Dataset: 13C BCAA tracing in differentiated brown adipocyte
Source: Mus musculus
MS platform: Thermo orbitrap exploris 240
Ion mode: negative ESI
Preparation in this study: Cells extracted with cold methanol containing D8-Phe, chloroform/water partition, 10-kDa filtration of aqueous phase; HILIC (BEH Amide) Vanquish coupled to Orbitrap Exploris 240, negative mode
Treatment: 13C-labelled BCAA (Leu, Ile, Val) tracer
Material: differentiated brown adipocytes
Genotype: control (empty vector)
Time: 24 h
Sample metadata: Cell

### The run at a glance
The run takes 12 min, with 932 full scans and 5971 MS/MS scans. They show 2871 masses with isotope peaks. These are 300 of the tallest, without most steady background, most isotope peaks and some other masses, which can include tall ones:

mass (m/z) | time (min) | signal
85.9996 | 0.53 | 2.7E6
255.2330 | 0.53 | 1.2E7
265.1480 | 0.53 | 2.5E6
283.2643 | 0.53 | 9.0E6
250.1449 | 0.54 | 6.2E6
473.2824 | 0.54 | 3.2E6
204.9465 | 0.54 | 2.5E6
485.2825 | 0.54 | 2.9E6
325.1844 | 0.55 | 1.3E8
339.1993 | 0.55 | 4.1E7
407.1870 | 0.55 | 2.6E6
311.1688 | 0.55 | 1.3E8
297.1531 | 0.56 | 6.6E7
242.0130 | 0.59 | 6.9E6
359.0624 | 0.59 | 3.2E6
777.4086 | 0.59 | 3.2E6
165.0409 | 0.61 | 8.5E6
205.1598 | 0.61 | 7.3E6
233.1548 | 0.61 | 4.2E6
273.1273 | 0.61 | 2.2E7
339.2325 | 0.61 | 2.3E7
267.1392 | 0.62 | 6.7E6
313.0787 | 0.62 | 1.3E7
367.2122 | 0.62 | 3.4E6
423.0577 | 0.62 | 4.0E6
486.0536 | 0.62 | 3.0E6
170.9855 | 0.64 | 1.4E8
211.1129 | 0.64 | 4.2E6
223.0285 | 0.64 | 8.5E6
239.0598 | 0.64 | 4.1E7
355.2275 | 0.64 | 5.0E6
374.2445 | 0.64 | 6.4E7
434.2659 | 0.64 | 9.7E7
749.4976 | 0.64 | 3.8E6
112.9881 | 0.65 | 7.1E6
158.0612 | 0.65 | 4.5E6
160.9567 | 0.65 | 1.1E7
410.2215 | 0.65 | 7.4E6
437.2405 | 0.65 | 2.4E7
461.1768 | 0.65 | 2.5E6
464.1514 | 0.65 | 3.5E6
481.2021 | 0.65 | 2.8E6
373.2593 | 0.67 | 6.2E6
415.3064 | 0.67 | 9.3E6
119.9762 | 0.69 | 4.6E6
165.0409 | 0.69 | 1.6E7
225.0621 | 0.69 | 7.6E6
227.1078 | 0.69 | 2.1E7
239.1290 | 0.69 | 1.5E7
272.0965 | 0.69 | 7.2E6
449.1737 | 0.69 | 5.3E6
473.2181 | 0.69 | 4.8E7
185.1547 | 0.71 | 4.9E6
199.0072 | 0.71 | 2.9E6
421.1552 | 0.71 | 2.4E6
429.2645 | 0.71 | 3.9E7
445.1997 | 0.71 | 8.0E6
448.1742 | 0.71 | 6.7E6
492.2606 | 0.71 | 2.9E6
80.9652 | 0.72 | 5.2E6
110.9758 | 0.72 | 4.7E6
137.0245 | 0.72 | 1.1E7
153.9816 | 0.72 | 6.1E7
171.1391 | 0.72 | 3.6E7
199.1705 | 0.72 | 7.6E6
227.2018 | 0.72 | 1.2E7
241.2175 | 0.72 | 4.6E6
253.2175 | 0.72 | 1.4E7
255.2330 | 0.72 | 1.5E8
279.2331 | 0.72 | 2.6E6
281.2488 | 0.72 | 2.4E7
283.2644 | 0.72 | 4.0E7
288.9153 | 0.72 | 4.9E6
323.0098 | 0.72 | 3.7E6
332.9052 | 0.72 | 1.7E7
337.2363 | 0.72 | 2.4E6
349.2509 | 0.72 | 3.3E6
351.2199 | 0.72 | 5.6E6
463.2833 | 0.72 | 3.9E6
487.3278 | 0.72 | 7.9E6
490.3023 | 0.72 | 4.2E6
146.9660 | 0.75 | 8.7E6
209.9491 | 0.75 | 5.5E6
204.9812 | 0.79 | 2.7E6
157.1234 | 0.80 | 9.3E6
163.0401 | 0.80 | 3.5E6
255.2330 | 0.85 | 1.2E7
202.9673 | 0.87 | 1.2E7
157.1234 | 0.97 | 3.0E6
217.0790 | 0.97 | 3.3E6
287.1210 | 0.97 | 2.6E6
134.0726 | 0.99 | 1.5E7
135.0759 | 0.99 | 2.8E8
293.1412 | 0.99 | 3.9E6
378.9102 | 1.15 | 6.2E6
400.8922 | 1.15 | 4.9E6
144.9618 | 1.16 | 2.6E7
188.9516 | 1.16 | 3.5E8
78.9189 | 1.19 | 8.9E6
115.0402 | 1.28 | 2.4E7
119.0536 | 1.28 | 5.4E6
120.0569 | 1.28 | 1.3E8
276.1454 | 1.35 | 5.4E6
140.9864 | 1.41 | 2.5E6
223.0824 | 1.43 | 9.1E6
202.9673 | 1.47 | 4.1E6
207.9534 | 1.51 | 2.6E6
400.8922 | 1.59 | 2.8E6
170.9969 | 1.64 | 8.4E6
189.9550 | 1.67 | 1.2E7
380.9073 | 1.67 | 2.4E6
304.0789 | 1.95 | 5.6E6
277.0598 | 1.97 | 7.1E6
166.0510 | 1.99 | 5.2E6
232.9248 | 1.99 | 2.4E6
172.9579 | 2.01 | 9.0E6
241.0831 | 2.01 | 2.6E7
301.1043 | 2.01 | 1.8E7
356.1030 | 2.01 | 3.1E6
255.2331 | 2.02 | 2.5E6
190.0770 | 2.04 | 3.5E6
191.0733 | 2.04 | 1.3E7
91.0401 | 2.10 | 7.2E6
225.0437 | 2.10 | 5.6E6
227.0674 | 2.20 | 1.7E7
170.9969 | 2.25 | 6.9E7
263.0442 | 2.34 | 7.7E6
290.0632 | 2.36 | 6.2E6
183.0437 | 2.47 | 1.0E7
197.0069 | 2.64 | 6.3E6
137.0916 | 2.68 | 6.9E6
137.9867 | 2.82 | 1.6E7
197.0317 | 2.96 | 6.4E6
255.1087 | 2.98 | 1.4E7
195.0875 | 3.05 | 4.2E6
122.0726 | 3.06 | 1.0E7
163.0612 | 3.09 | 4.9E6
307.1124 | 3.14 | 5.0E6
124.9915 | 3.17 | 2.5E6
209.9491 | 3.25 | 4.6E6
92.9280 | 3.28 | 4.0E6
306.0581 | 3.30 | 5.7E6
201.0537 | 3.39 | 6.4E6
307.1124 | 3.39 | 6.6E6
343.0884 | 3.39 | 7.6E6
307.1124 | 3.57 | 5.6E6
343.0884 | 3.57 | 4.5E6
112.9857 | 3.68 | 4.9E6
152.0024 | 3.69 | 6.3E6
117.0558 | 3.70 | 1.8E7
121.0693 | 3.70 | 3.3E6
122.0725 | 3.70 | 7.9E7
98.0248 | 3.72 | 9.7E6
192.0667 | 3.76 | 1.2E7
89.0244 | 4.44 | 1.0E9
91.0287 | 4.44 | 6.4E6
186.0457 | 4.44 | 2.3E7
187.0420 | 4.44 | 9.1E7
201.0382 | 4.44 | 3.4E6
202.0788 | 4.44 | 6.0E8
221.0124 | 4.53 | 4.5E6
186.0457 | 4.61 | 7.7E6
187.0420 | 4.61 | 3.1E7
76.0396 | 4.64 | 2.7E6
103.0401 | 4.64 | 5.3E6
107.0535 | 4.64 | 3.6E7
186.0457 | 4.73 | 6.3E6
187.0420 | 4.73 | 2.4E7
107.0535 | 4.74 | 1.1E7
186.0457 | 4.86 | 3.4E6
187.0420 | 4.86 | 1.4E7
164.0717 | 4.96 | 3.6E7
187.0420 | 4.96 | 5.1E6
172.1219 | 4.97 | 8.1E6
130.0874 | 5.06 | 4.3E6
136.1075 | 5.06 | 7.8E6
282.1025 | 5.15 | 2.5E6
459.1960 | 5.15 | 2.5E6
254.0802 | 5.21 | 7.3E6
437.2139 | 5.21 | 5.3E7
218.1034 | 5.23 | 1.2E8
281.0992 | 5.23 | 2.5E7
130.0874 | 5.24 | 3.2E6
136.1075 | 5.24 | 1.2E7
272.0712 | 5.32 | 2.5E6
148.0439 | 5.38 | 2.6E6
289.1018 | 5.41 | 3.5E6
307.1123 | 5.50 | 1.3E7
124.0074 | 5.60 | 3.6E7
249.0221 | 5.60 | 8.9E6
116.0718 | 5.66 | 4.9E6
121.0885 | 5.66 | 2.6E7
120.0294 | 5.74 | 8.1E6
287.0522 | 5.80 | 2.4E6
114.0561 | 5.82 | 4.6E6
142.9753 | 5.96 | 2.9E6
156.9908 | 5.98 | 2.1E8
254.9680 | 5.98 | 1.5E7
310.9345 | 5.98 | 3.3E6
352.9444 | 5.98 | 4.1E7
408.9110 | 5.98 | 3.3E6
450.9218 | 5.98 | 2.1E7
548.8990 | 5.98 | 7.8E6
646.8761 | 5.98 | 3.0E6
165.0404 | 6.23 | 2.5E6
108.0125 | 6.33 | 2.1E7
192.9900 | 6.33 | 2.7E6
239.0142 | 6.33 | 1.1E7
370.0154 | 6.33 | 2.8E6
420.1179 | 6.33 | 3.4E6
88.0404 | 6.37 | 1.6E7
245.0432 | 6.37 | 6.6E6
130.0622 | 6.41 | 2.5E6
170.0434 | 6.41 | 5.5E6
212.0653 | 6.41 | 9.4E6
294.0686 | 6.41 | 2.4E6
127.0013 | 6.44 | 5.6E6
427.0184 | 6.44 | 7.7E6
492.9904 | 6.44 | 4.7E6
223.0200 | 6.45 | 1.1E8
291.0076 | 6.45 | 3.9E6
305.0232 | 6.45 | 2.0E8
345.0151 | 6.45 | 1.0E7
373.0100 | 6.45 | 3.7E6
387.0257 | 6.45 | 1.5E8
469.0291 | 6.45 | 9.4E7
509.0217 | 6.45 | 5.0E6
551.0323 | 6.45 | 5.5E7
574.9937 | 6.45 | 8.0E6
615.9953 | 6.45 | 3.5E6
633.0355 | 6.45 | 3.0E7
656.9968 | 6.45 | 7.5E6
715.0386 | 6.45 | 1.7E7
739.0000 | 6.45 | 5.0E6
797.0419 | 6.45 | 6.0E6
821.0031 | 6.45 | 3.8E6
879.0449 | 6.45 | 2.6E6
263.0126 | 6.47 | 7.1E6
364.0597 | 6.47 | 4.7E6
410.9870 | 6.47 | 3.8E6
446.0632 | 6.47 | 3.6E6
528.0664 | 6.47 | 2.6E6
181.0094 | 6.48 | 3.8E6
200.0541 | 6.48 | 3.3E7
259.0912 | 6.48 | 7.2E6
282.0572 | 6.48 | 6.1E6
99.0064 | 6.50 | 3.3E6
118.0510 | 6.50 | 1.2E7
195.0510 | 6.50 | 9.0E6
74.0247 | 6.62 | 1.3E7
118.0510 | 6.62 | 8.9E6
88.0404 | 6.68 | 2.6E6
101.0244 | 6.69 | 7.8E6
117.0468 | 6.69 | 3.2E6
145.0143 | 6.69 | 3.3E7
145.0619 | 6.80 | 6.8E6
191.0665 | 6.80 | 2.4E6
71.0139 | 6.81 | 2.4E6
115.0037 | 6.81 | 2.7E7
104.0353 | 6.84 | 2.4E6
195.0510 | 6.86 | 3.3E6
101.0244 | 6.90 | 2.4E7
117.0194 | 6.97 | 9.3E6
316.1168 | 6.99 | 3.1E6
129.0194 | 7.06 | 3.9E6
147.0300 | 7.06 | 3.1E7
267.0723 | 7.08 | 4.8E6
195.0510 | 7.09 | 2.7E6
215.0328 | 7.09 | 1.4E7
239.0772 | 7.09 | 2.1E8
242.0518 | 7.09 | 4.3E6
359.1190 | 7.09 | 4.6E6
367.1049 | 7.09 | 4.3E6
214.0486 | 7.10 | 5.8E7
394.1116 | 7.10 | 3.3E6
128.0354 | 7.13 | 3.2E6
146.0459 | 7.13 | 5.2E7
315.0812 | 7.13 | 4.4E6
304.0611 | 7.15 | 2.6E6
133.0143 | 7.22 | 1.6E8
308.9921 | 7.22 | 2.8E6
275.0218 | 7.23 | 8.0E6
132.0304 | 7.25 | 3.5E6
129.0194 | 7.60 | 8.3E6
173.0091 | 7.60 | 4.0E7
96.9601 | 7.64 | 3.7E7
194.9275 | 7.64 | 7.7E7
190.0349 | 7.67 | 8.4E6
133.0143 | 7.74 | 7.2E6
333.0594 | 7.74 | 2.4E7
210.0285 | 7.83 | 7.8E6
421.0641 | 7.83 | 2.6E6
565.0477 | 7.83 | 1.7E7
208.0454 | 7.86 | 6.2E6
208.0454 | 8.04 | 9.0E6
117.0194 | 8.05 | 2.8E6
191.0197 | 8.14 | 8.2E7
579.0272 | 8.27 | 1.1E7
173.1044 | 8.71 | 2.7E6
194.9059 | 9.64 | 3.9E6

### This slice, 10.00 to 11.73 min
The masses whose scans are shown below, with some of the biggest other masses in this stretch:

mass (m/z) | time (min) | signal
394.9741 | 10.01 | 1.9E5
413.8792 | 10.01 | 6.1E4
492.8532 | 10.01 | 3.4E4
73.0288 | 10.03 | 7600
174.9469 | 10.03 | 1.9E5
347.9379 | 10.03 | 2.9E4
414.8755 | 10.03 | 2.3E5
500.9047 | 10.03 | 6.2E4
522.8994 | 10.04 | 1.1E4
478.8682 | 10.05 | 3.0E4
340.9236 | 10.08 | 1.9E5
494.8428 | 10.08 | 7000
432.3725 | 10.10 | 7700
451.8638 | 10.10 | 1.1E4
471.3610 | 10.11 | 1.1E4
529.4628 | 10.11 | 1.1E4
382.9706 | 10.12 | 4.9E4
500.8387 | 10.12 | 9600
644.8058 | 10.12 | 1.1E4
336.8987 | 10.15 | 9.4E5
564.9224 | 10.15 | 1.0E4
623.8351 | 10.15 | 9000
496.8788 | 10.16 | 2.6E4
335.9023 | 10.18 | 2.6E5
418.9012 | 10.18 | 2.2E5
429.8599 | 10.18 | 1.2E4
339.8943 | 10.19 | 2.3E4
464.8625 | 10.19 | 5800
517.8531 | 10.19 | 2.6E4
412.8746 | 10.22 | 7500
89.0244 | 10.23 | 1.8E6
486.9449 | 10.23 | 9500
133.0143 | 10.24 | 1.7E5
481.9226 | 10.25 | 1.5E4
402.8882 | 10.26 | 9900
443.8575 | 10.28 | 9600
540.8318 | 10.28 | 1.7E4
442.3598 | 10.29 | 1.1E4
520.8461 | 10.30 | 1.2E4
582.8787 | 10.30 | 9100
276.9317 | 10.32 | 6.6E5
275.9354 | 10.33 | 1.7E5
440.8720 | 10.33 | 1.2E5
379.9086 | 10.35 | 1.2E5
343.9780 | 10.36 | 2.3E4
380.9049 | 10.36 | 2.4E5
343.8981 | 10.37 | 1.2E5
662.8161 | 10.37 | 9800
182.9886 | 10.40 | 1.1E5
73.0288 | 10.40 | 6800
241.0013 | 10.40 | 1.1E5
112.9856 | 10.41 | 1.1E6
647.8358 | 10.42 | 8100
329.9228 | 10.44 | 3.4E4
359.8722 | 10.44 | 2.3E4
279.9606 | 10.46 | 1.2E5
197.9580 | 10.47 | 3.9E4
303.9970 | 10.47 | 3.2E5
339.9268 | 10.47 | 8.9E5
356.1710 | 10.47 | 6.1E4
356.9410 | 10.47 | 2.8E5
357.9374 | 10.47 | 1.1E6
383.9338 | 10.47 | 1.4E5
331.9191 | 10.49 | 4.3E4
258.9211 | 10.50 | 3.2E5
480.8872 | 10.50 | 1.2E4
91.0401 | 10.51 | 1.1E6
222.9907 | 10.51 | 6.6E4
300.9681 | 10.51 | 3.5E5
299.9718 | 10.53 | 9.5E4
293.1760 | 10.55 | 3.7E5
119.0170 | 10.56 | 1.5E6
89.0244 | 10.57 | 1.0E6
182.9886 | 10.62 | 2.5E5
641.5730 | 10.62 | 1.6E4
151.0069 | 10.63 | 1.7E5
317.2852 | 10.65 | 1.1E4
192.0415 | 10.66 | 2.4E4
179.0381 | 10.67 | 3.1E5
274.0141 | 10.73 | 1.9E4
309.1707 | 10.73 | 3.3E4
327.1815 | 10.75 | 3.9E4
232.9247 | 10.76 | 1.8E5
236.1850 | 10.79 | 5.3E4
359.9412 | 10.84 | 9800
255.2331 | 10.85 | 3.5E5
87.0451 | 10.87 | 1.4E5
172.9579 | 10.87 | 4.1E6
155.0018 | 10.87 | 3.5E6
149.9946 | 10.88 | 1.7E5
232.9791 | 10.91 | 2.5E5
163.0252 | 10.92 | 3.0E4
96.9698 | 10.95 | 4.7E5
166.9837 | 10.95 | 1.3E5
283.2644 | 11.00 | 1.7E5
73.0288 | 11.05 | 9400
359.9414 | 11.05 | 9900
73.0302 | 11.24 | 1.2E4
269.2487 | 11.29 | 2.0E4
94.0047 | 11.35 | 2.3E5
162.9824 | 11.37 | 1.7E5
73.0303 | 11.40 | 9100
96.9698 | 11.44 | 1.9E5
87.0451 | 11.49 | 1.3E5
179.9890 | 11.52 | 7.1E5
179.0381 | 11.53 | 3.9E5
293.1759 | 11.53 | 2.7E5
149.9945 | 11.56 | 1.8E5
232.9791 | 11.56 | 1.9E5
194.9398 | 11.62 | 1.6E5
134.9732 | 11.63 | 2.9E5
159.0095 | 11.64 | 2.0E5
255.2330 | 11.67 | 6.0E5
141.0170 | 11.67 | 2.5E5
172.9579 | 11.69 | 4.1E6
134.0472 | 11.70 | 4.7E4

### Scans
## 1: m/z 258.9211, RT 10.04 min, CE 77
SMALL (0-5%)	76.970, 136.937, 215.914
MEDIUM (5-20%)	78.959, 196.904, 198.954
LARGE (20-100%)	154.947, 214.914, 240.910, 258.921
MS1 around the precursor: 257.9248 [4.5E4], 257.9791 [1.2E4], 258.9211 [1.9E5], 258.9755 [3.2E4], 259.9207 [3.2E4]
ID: Reads as inorganic or metal-containing ion.

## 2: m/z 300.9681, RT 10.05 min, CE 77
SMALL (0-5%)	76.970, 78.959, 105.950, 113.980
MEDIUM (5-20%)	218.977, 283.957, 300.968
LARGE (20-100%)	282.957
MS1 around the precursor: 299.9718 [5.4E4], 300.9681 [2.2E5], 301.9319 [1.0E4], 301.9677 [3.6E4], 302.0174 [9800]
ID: Reads as inorganic or metal-containing ion. A better scan would help confirm this.

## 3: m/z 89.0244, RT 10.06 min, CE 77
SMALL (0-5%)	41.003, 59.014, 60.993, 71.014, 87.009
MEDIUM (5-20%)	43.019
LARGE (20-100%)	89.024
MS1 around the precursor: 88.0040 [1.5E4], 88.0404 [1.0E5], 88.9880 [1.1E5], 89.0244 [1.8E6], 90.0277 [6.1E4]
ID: The ion is C3H5O3-.
Peak formulas, by exact mass:
- 89.024 precursor
- 71.014 C3H3O2- (loss of H2O)
- 60.993 CHO3- (loss of C2H4)
- 59.014 C2H3O2- (loss of CH2O)
- 43.019 C2H3O- (loss of CH2O2)
- 41.003 C2HO- (loss of CH4O2)

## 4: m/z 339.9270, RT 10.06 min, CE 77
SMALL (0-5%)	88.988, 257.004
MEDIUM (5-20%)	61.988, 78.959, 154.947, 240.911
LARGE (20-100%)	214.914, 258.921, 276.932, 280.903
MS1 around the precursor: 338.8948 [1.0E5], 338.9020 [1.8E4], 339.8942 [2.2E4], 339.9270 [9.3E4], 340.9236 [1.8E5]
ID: Reads as inorganic or metal-containing ion.

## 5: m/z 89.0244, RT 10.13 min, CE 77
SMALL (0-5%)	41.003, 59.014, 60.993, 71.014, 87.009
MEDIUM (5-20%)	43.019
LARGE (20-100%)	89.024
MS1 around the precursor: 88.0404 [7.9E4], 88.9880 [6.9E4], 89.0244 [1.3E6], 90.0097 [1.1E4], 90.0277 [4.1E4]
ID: The ion is C3H5O3-.
Peak formulas, by exact mass:
- 89.024 precursor
- 60.993 CHO3- (loss of C2H4)
- 59.014 C2H3O2- (loss of CH2O)
- 43.019 C2H3O- (loss of CH2O2)
- 41.003 C2HO- (loss of CH4O2)

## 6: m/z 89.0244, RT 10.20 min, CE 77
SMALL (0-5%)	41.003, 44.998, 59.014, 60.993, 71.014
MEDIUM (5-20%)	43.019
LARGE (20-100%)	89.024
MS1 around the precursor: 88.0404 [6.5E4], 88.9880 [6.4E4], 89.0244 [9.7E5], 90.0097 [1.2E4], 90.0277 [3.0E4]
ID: The ion is C3H5O3-.
Peak formulas, by exact mass:
- 89.024 precursor
- 71.014 C3H3O2- (loss of H2O)
- 60.993 CHO3- (loss of C2H4)
- 59.014 C2H3O2- (loss of CH2O)
- 44.998 CHO2- (loss of C2H4O)
- 43.019 C2H3O- (loss of CH2O2)
- 41.003 C2HO- (loss of CH4O2)

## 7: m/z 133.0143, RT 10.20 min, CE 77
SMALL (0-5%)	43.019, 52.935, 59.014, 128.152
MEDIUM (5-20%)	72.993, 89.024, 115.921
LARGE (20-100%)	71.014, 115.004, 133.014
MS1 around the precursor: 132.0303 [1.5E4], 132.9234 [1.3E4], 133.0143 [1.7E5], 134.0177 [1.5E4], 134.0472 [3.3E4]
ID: [M-H]- of Malic acid (C4H6O5); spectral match. O=C(O)CC(O)C(=O)O. Class: Hydroxy acids and derivatives.
Peak formulas, by exact mass:
- 133.014 precursor
- 115.004 C4H3O4- (loss of H2O)
- 89.024 C3H5O3- (loss of CO2)
- 72.993 C2HO3- (loss of C2H4O2)
- 71.014 C3H3O2- (loss of CH2O3)
- 59.014 C2H3O2- acetate or sugar cross-ring ion
- 43.019 C2H3O- (loss of C2H2O4)

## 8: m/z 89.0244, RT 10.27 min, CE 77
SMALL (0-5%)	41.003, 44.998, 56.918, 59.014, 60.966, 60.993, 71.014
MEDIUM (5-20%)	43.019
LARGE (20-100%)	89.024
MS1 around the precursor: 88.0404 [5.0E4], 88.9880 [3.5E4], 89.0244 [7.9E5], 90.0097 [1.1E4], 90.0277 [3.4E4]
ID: The ion is C3H5O3-.
Peak formulas, by exact mass:
- 89.024 precursor
- 71.014 C3H3O2- (loss of H2O)
- 60.993 CHO3- (loss of C2H4)
- 59.014 C2H3O2- (loss of CH2O)
- 44.998 CHO2- (loss of C2H4O)
- 43.019 C2H3O- (loss of CH2O2)
- 41.003 C2HO- (loss of CH4O2)

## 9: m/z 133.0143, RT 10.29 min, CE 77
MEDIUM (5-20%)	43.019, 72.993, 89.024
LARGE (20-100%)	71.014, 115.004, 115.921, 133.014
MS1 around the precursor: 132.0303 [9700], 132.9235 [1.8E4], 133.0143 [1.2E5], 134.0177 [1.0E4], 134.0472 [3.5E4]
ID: Putatively Malic acid (C4H6O5, [M-H]-): O=C(O)CC(O)C(=O)O. (Organic acids and derivatives / Hydroxy acids and derivatives).
Peak formulas, by exact mass:
- 133.014 precursor
- 115.004 C4H3O4- (loss of H2O)
- 89.024 C3H5O3- (loss of CO2)
- 72.993 C2HO3- (loss of C2H4O2)
- 71.014 C3H3O2- (loss of CH2O3)
- 43.019 C2H3O- (loss of C2H2O4)

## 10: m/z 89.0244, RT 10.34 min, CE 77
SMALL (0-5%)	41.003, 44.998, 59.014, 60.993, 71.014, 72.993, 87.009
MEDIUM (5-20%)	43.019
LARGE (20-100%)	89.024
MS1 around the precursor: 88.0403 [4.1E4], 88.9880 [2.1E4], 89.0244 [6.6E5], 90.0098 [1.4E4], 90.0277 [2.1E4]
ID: The ion is C3H5O3-.
Peak formulas, by exact mass:
- 89.024 precursor
- 72.993 C2HO3- (loss of CH4)
- 71.014 C3H3O2- (loss of H2O)
- 60.993 CHO3- (loss of C2H4)
- 59.014 C2H3O2- (loss of CH2O)
- 44.998 CHO2- (loss of C2H4O)
- 43.019 C2H3O- (loss of CH2O2)
- 41.003 C2HO- (loss of CH4O2)

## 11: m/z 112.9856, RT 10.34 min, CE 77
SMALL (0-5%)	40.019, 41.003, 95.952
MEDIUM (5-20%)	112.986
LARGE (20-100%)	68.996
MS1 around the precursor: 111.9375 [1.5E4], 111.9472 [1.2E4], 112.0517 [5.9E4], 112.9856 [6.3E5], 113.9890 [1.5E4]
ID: The ion is C2F3O2-. Likely class: Carboxylic acids and derivatives. Possibly formed in the source.
Peak formulas, by exact mass:
- 112.986 precursor
- 68.996 CF3- (loss of CO2)

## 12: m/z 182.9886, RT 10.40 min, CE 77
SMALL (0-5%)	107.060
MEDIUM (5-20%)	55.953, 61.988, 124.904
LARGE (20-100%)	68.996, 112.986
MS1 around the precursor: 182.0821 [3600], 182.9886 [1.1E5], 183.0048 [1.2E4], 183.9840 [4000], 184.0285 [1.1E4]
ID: The ion is C3HF6O2-. Likely class: Organooxygen compounds.
Peak formulas, by exact mass:
- 112.986 C2F3O2- (loss of CHF3)
- 68.996 CF3-

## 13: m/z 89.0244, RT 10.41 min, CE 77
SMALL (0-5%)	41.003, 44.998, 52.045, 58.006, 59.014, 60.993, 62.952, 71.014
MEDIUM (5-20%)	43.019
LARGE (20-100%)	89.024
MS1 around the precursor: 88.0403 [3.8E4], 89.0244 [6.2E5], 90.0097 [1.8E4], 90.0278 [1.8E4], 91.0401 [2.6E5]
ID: The ion is C3H5O3-.
Peak formulas, by exact mass:
- 89.024 precursor
- 71.014 C3H3O2- (loss of H2O)
- 60.993 CHO3- (loss of C2H4)
- 59.014 C2H3O2- (loss of CH2O)
- 44.998 CHO2- (loss of C2H4O)
- 43.019 C2H3O- (loss of CH2O2)
- 41.003 C2HO- (loss of CH4O2)

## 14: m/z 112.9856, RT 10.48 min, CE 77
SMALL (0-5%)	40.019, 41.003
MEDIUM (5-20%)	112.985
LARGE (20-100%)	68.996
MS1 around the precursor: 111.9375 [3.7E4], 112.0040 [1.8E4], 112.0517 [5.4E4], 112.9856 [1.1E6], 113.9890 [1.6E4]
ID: The ion is C2F3O2-. Likely class: Carboxylic acids and derivatives. Possibly formed in the source.
Peak formulas, by exact mass:
- 112.985 precursor
- 68.996 CF3- (loss of CO2)

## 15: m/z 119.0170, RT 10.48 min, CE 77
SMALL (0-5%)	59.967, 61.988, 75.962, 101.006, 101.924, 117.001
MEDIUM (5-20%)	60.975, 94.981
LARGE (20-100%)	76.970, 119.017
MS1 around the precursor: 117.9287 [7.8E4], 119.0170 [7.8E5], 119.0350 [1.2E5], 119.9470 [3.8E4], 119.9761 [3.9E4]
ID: Tentative composition C4H7O2S-. Likely class: Sulfonyls.
Peak formulas, by exact mass:
- 119.017 precursor
- 101.006 C4H5OS- (loss of H2O)
- 76.970 CHO2S- (loss of C3H6)
- 60.975 CHOS- (loss of C3H6O)

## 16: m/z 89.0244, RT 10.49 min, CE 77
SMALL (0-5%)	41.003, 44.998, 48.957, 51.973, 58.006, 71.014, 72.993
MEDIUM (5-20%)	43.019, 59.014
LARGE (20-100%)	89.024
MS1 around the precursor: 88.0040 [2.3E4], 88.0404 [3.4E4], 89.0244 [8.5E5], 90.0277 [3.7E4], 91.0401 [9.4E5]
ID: The ion is C3H5O3-. Likely class: Organooxygen compounds.
Peak formulas, by exact mass:
- 89.024 precursor
- 72.993 C2HO3- (loss of CH4)
- 71.014 C3H3O2- (loss of H2O)
- 59.014 C2H3O2- (loss of CH2O)
- 44.998 CHO2- (loss of C2H4O)
- 43.019 C2H3O- (loss of CH2O2)
- 41.003 C2HO- (loss of CH4O2)

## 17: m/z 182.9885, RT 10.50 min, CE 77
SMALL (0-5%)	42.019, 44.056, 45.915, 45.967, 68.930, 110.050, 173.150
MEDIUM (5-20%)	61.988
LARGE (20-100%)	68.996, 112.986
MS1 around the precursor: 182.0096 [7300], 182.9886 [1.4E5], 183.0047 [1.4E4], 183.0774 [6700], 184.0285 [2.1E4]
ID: The ion is C3HF6O2-. Likely class: Organooxygen compounds.
Peak formulas, by exact mass:
- 112.986 C2F3O2- (loss of CHF3)
- 68.996 CF3-

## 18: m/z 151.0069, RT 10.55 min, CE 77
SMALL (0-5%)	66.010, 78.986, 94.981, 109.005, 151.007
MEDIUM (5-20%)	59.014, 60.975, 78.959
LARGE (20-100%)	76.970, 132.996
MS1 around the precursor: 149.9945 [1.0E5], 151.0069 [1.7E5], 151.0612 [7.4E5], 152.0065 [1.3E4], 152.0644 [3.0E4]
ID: The ion is C4H7O4S-.
Peak formulas, by exact mass:
- 151.007 precursor
- 132.996 C4H5O3S- (loss of H2O)
- 76.970 CHO2S- (loss of C3H6O2)
- 60.975 CHOS- (loss of C3H6O3)
- 59.014 C2H3O2- (loss of C2H4O2S)

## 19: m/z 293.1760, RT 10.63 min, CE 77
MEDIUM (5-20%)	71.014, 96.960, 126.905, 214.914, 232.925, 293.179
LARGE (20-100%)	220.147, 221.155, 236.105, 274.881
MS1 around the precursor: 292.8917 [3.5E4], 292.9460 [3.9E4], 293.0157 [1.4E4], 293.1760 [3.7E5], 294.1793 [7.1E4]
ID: 6-Gingerol, C17H26O4, [M-H]-, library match (level 2). SMILES CCCCCC(O)CC(=O)CCc1ccc(O)c(OC)c1. (Benzenoids / Phenols).
Peak formulas, by exact mass:
- 293.179 precursor
- 236.105 C13H16O4-•
- 221.155 C14H21O2- (loss of C3H4O2)
- 220.147 C14H20O2-•
- 71.014 C3H3O2-

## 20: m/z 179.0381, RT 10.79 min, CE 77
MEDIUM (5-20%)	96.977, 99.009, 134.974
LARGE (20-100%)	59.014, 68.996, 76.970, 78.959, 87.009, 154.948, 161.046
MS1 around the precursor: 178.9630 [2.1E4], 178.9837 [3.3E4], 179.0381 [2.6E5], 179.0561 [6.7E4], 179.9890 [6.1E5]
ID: Tentative formulas, best first: C6H11O4S- 0.53. Top candidate: [M-H]- of C6H12O4S. If C6H11O4S-: assigned ions: 99.009 C4H3O3-, 87.009 C3H3O3-, 76.970 CHO2S-, 59.014 C2H3O2-. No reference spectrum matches.

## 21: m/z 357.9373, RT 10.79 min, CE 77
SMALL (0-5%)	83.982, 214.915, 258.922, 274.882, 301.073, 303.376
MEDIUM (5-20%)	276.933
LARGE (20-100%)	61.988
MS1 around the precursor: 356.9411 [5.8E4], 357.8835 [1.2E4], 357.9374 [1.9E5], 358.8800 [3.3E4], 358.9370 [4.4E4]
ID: Tentative formulas, best first: C12H6BrFNO6- 0.17. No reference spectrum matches.

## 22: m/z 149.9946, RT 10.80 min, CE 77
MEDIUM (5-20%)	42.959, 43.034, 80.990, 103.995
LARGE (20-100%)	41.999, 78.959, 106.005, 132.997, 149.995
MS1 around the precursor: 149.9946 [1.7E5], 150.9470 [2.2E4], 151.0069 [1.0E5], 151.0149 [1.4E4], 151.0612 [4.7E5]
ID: C5N3O3-; most likely C5HN3O3 as [M-H]-. No structure assigned.

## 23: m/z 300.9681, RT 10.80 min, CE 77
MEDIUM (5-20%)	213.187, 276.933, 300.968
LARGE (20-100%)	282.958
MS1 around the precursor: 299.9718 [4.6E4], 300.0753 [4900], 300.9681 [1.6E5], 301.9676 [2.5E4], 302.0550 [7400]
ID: Reads as inorganic or metal-containing ion. A better scan would help confirm this.

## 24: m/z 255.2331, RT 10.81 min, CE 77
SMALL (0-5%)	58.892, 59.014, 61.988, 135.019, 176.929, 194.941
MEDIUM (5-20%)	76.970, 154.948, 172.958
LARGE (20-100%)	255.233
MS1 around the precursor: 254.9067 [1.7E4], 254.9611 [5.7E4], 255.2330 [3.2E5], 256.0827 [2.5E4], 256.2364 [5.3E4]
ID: The ion is C16H31O2-.

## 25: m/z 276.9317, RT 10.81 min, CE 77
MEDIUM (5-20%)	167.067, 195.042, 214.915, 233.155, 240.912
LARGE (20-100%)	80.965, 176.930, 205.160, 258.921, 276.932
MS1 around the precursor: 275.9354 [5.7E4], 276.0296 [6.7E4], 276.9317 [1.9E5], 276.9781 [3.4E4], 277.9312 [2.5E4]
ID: Reads as inorganic or metal-containing ion.

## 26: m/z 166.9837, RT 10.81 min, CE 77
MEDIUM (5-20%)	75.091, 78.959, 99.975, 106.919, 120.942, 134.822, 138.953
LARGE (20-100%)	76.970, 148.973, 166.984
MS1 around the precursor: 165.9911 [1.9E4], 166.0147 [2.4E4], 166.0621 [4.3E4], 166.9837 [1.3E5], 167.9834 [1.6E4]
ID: Reads as inorganic or metal-containing ion.

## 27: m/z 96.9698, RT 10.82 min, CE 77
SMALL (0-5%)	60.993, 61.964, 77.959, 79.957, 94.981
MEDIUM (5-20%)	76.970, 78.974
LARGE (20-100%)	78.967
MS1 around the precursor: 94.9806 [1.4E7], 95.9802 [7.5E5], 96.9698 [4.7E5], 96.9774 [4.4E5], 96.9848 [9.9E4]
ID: Reads as inorganic or metal-containing ion. The spectrum may be mixed.

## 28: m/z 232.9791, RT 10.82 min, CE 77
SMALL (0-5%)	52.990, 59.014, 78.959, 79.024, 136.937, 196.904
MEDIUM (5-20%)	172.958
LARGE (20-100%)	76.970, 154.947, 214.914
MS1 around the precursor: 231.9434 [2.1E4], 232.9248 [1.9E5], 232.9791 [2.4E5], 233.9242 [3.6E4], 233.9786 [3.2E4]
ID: Reads as inorganic or metal-containing ion.

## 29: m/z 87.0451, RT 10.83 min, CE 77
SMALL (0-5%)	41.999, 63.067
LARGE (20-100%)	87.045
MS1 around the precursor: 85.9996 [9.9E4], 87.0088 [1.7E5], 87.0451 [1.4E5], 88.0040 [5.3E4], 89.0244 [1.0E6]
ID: Tentative composition C4H7O2-. A better scan would help confirm this. The spectrum may be mixed.

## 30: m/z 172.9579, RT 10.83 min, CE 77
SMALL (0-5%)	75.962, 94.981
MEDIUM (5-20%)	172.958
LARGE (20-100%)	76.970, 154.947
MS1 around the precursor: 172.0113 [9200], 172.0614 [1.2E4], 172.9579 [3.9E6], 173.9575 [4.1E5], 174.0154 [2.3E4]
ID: Reads as inorganic or metal-containing ion.

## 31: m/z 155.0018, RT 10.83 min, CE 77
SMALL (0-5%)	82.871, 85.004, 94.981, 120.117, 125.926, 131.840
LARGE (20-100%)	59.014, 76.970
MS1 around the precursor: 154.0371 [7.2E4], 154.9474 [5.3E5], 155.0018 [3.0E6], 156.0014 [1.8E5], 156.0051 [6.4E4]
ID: Tentative composition C3H7O5S-. This spectrum alone may not be enough to confirm it.
Peak formulas, by exact mass:
- 76.970 CHO2S- (loss of C2H6O3)
- 59.014 C2H3O2- (loss of CH4O3S)
Structure candidates for C3H8O5S [M-H]-, most likely first:
- LLQ, O=S(=O)(O)CC(O)CO (45%)
- 2,2-dihydroxypropane-1-sulfonic acid, CC(O)(O)CS(=O)(=O)O (3%)
- other (52%)

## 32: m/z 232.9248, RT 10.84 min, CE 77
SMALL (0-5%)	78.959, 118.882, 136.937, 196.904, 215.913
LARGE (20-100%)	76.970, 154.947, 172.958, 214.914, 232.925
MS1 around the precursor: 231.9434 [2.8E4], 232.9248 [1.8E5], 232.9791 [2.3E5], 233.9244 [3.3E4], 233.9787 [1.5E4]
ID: Reads as inorganic or metal-containing ion. The spectrum may be mixed.

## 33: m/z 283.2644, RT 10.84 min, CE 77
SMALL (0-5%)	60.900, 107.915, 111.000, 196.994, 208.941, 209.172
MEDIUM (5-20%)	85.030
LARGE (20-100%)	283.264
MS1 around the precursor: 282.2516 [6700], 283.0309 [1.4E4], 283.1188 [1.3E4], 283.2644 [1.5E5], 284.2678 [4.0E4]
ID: Tentative composition C18H35O2-.

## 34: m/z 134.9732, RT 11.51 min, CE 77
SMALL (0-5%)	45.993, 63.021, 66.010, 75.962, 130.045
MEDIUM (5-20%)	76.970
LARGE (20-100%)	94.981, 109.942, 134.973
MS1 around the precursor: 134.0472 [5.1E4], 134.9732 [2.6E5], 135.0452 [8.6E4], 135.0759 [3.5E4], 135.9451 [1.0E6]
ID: Reads as inorganic or metal-containing ion.

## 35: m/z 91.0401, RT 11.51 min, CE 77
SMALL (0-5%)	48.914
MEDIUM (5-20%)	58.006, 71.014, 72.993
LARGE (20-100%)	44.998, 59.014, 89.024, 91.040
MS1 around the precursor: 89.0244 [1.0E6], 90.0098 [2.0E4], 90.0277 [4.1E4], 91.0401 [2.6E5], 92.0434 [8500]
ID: Tentatively Glycerol, OCC(O)CO (C3H8O3, [M-H]-). Likely class: Organooxygen compounds.
Peak formulas, by exact mass:
- 91.040 precursor
- 59.014 C2H3O2- (loss of CH4O)
- 44.998 CHO2- (loss of C2H6O)
Structure candidates for C3H8O3 [M-H]-, most likely first:
- Glycerol, OCC(O)CO (67%)
- other (33%)

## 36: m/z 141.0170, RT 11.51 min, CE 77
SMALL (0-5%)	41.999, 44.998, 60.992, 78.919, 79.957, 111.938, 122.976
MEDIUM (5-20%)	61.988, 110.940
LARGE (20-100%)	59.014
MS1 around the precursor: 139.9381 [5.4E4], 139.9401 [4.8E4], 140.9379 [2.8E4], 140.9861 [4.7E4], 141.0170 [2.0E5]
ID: Tentative composition C4H6NaO4-. This ion alone may not settle the call.
Peak formulas, by exact mass:
- 59.014 C2H3O2- (loss of C2H3NaO2)

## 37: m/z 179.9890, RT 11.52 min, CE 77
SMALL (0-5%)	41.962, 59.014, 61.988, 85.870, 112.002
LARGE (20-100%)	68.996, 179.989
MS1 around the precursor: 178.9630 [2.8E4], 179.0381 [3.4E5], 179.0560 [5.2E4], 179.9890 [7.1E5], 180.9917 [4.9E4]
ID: Tentative composition C3F6NO-.
Peak formulas, by exact mass:
- 179.989 precursor
- 68.996 CF3-

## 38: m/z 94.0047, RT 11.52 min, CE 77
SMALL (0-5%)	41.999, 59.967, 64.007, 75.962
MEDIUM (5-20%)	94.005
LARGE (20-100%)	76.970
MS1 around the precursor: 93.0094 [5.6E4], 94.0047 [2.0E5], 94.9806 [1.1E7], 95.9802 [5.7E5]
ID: Reads as inorganic or metal-containing ion.

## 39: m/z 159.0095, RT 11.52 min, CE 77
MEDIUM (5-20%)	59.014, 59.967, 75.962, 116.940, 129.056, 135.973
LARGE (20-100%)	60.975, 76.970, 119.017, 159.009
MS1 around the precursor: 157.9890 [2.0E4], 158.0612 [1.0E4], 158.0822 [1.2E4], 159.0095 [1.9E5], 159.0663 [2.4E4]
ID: Formula: undetermined. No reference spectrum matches.

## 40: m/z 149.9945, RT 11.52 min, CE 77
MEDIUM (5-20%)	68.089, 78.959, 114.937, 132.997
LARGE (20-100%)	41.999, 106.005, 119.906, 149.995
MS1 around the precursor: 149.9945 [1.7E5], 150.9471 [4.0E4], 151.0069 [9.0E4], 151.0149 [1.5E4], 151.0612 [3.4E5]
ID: C5N3O3-; most likely C5HN3O3 as [M-H]-. No structure assigned.

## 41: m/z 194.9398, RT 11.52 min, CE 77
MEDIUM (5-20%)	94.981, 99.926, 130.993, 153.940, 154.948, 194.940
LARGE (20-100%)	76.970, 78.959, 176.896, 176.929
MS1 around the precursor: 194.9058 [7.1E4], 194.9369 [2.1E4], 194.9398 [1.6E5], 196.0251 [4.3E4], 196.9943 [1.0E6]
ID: Reads as inorganic or metal-containing ion. The spectrum may be mixed.

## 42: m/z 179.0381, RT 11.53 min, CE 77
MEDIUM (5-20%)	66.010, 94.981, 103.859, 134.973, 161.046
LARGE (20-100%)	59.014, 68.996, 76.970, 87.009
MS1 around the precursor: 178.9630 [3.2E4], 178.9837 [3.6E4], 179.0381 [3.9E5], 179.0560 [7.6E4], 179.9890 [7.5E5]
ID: Tentative formulas, best first: C6H11O4S- 0.91. Top candidate: [M-H]- of C6H12O4S. If C6H11O4S-: assigned product ions: 94.981 CH3O3S-, 87.009 C3H3O3-, 76.970 CHO2S-, 59.014 C2H3O2-. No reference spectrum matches.

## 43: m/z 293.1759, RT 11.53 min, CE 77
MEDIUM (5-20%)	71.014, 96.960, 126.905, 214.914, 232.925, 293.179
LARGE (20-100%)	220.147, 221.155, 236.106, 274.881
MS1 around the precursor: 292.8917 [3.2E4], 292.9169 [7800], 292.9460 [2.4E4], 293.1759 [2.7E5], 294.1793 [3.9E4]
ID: Tentative formulas, best first: C17H25O4- 0.84. If C17H25O4-: peaks explained: 221.155 C14H21O2-, 71.014 C3H3O2-. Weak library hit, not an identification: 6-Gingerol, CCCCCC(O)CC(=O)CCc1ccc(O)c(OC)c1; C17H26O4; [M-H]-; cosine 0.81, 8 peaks.

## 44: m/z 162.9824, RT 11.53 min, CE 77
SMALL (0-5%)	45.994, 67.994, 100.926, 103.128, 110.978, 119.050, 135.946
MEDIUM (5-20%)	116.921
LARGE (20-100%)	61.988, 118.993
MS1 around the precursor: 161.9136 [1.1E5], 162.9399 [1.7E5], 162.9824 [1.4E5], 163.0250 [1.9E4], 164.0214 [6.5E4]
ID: Tentative composition C3F5O2-. This spectrum alone may not be enough to confirm it. Some main peaks are unassigned, so the spectrum may be mixed. The spectrum may be mixed.

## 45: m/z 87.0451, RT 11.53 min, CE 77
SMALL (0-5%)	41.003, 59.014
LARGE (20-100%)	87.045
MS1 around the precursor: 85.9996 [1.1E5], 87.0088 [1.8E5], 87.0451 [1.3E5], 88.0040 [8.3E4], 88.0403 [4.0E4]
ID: C4H7O2-; most likely C4H8O2 as [M-H]-. No structure assigned. The spectrum may be mixed.
Peak formulas, by exact mass:
- 87.045 precursor
- 59.014 C2H3O2- (loss of C2H4)
- 41.003 C2HO- (loss of C2H6O)
Structure candidates for C4H8O2 [M-H]-, most likely first:
- butyrate, CCCC(=O)O (15%)
- isobutanoate, CC(C)C(=O)O (6%)
- other (79%)

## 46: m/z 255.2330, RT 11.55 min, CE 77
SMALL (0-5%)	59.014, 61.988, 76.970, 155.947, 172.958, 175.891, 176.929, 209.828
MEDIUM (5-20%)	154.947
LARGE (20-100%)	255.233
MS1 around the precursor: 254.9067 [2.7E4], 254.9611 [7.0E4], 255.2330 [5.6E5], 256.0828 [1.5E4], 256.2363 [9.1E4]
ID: The ion is C16H31O2-.

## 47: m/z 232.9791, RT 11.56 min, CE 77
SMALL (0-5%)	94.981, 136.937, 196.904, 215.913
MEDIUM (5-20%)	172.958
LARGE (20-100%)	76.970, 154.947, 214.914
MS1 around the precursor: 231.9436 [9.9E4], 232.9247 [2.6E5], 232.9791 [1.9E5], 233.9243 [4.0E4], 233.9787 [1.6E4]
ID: Reads as inorganic or metal-containing ion. The spectrum may be mixed.

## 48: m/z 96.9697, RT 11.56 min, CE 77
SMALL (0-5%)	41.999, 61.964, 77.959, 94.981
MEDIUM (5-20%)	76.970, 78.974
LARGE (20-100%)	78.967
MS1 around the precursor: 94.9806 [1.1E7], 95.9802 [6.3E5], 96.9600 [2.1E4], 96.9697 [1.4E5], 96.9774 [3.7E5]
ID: Reads as inorganic or metal-containing ion. The spectrum may be mixed.

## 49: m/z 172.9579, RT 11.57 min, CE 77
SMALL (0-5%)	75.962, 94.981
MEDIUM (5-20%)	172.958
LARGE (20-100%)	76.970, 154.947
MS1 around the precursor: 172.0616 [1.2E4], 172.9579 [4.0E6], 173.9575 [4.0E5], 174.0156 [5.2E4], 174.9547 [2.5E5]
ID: Reads as inorganic or metal-containing ion.

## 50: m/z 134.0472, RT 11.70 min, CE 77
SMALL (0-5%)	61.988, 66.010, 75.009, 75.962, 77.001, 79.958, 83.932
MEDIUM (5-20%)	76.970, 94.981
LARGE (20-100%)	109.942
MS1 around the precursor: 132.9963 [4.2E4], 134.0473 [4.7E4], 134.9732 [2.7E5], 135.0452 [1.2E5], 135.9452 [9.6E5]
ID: Tentative composition C5H4N5-. Some main peaks are unassigned, so the spectrum may be mixed.

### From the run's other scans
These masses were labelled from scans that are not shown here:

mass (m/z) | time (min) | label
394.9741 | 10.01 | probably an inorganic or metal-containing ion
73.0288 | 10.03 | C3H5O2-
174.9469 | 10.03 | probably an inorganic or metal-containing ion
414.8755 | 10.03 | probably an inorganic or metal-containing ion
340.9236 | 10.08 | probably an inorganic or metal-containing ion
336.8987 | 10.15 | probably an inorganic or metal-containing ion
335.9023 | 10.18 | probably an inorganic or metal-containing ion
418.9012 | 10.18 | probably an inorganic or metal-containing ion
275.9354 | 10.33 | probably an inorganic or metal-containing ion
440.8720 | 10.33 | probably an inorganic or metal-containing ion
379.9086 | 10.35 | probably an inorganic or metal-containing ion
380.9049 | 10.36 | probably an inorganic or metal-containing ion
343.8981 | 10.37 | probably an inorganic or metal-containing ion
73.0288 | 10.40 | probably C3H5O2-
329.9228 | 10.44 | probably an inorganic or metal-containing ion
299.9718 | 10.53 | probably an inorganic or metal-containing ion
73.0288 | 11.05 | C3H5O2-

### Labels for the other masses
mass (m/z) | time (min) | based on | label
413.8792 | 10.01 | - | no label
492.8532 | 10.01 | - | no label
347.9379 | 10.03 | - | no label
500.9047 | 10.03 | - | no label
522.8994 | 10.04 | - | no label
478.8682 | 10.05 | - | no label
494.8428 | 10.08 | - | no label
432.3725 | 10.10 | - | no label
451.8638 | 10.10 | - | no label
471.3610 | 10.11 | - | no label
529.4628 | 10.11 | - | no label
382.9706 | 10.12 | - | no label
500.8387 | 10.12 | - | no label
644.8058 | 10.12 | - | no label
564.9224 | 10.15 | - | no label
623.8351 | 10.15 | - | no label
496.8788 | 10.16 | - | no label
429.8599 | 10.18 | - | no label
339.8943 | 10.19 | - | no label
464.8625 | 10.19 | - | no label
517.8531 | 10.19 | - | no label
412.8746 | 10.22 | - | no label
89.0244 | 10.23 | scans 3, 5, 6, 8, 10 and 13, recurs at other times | C3H5O3- (perhaps background, or a peak's tail)
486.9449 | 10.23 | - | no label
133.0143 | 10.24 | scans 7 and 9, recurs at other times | putatively Malic acid, C4H6O5 [M-H]- (perhaps background, or a peak's tail)
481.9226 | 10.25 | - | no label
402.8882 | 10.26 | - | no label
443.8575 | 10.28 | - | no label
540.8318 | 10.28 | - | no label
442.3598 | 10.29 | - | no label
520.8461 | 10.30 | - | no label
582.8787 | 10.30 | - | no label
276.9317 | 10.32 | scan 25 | probably an inorganic or metal-containing ion
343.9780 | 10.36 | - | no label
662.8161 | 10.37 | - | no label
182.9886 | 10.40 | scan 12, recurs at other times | C3HF6O2- (perhaps background, or a peak's tail)
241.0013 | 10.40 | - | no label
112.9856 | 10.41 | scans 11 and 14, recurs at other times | C2F3O2- (perhaps background, or a peak's tail)
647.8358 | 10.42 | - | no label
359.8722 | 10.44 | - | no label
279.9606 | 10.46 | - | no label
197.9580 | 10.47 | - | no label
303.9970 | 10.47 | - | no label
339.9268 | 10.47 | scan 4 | probably an inorganic or metal-containing ion
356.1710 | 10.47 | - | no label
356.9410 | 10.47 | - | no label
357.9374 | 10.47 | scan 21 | no label
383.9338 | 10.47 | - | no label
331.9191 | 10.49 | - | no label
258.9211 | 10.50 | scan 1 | probably an inorganic or metal-containing ion
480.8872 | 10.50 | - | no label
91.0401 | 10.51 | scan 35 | tentatively Glycerol, C3H8O3 [M-H]-
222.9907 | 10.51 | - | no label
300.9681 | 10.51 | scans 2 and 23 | probably an inorganic or metal-containing ion
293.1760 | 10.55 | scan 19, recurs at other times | putatively 6-Gingerol, C17H26O4 [M-H]- (perhaps background, or a peak's tail)
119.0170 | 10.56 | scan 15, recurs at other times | tentatively C4H7O2S- (perhaps background, or a peak's tail)
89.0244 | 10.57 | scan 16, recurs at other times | C3H5O3- (perhaps background, or a peak's tail)
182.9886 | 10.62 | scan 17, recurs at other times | C3HF6O2- (perhaps background, or a peak's tail)
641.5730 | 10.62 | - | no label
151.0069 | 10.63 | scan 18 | C4H7O4S-
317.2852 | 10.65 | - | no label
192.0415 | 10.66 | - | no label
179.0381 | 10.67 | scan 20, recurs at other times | no label (perhaps background, or a peak's tail)
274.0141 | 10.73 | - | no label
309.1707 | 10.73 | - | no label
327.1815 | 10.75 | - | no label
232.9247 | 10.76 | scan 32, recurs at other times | probably an inorganic or metal-containing ion (perhaps background, or a peak's tail)
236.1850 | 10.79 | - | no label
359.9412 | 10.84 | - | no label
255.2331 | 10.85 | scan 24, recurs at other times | probably C16H31O2- (perhaps background, or a peak's tail)
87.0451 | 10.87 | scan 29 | tentatively C4H7O2- (the spectrum may be mixed)
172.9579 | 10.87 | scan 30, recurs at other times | probably an inorganic or metal-containing ion (perhaps background, or a peak's tail)
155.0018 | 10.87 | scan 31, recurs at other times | tentatively C3H7O5S- (perhaps background, or a peak's tail)
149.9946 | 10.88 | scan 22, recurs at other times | probably C5HN3O3 [M-H]- (perhaps background, or a peak's tail)
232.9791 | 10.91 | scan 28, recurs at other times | probably an inorganic or metal-containing ion (perhaps background, or a peak's tail)
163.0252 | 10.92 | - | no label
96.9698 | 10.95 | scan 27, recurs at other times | probably an inorganic or metal-containing ion (perhaps background, or a peak's tail)
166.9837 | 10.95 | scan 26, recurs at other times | probably an inorganic or metal-containing ion (perhaps background, or a peak's tail)
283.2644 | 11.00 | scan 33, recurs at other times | tentatively C18H35O2- (perhaps background, or a peak's tail)
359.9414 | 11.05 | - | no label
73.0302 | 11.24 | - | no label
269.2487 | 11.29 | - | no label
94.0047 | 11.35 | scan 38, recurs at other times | probably an inorganic or metal-containing ion (perhaps background, or a peak's tail)
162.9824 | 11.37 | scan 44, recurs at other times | tentatively C3F5O2- (the spectrum may be mixed) (perhaps background, or a peak's tail)
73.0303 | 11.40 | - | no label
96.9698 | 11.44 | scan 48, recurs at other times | probably an inorganic or metal-containing ion (perhaps background, or a peak's tail)
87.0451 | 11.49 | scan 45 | probably C4H8O2 [M-H]- (the spectrum may be mixed)
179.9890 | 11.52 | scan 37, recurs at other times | tentatively C3F6NO- (perhaps background, or a peak's tail)
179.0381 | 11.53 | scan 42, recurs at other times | no label (perhaps background, or a peak's tail)
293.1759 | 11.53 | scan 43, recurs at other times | no label (perhaps background, or a peak's tail)
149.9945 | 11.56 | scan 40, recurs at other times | probably C5HN3O3 [M-H]- (perhaps background, or a peak's tail)
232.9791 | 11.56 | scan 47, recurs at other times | probably an inorganic or metal-containing ion (perhaps background, or a peak's tail)
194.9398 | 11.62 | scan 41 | probably an inorganic or metal-containing ion
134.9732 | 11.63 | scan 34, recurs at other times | probably an inorganic or metal-containing ion (perhaps background, or a peak's tail)
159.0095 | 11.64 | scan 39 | no label
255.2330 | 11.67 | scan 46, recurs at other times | probably C16H31O2- (perhaps background, or a peak's tail)
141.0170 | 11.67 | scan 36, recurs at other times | tentatively C4H6NaO4- (perhaps background, or a peak's tail)
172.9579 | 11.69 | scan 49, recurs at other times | probably an inorganic or metal-containing ion (perhaps background, or a peak's tail)
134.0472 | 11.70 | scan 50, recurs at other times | tentatively C5H4N5- (the spectrum may be mixed) (perhaps background, or a peak's tail)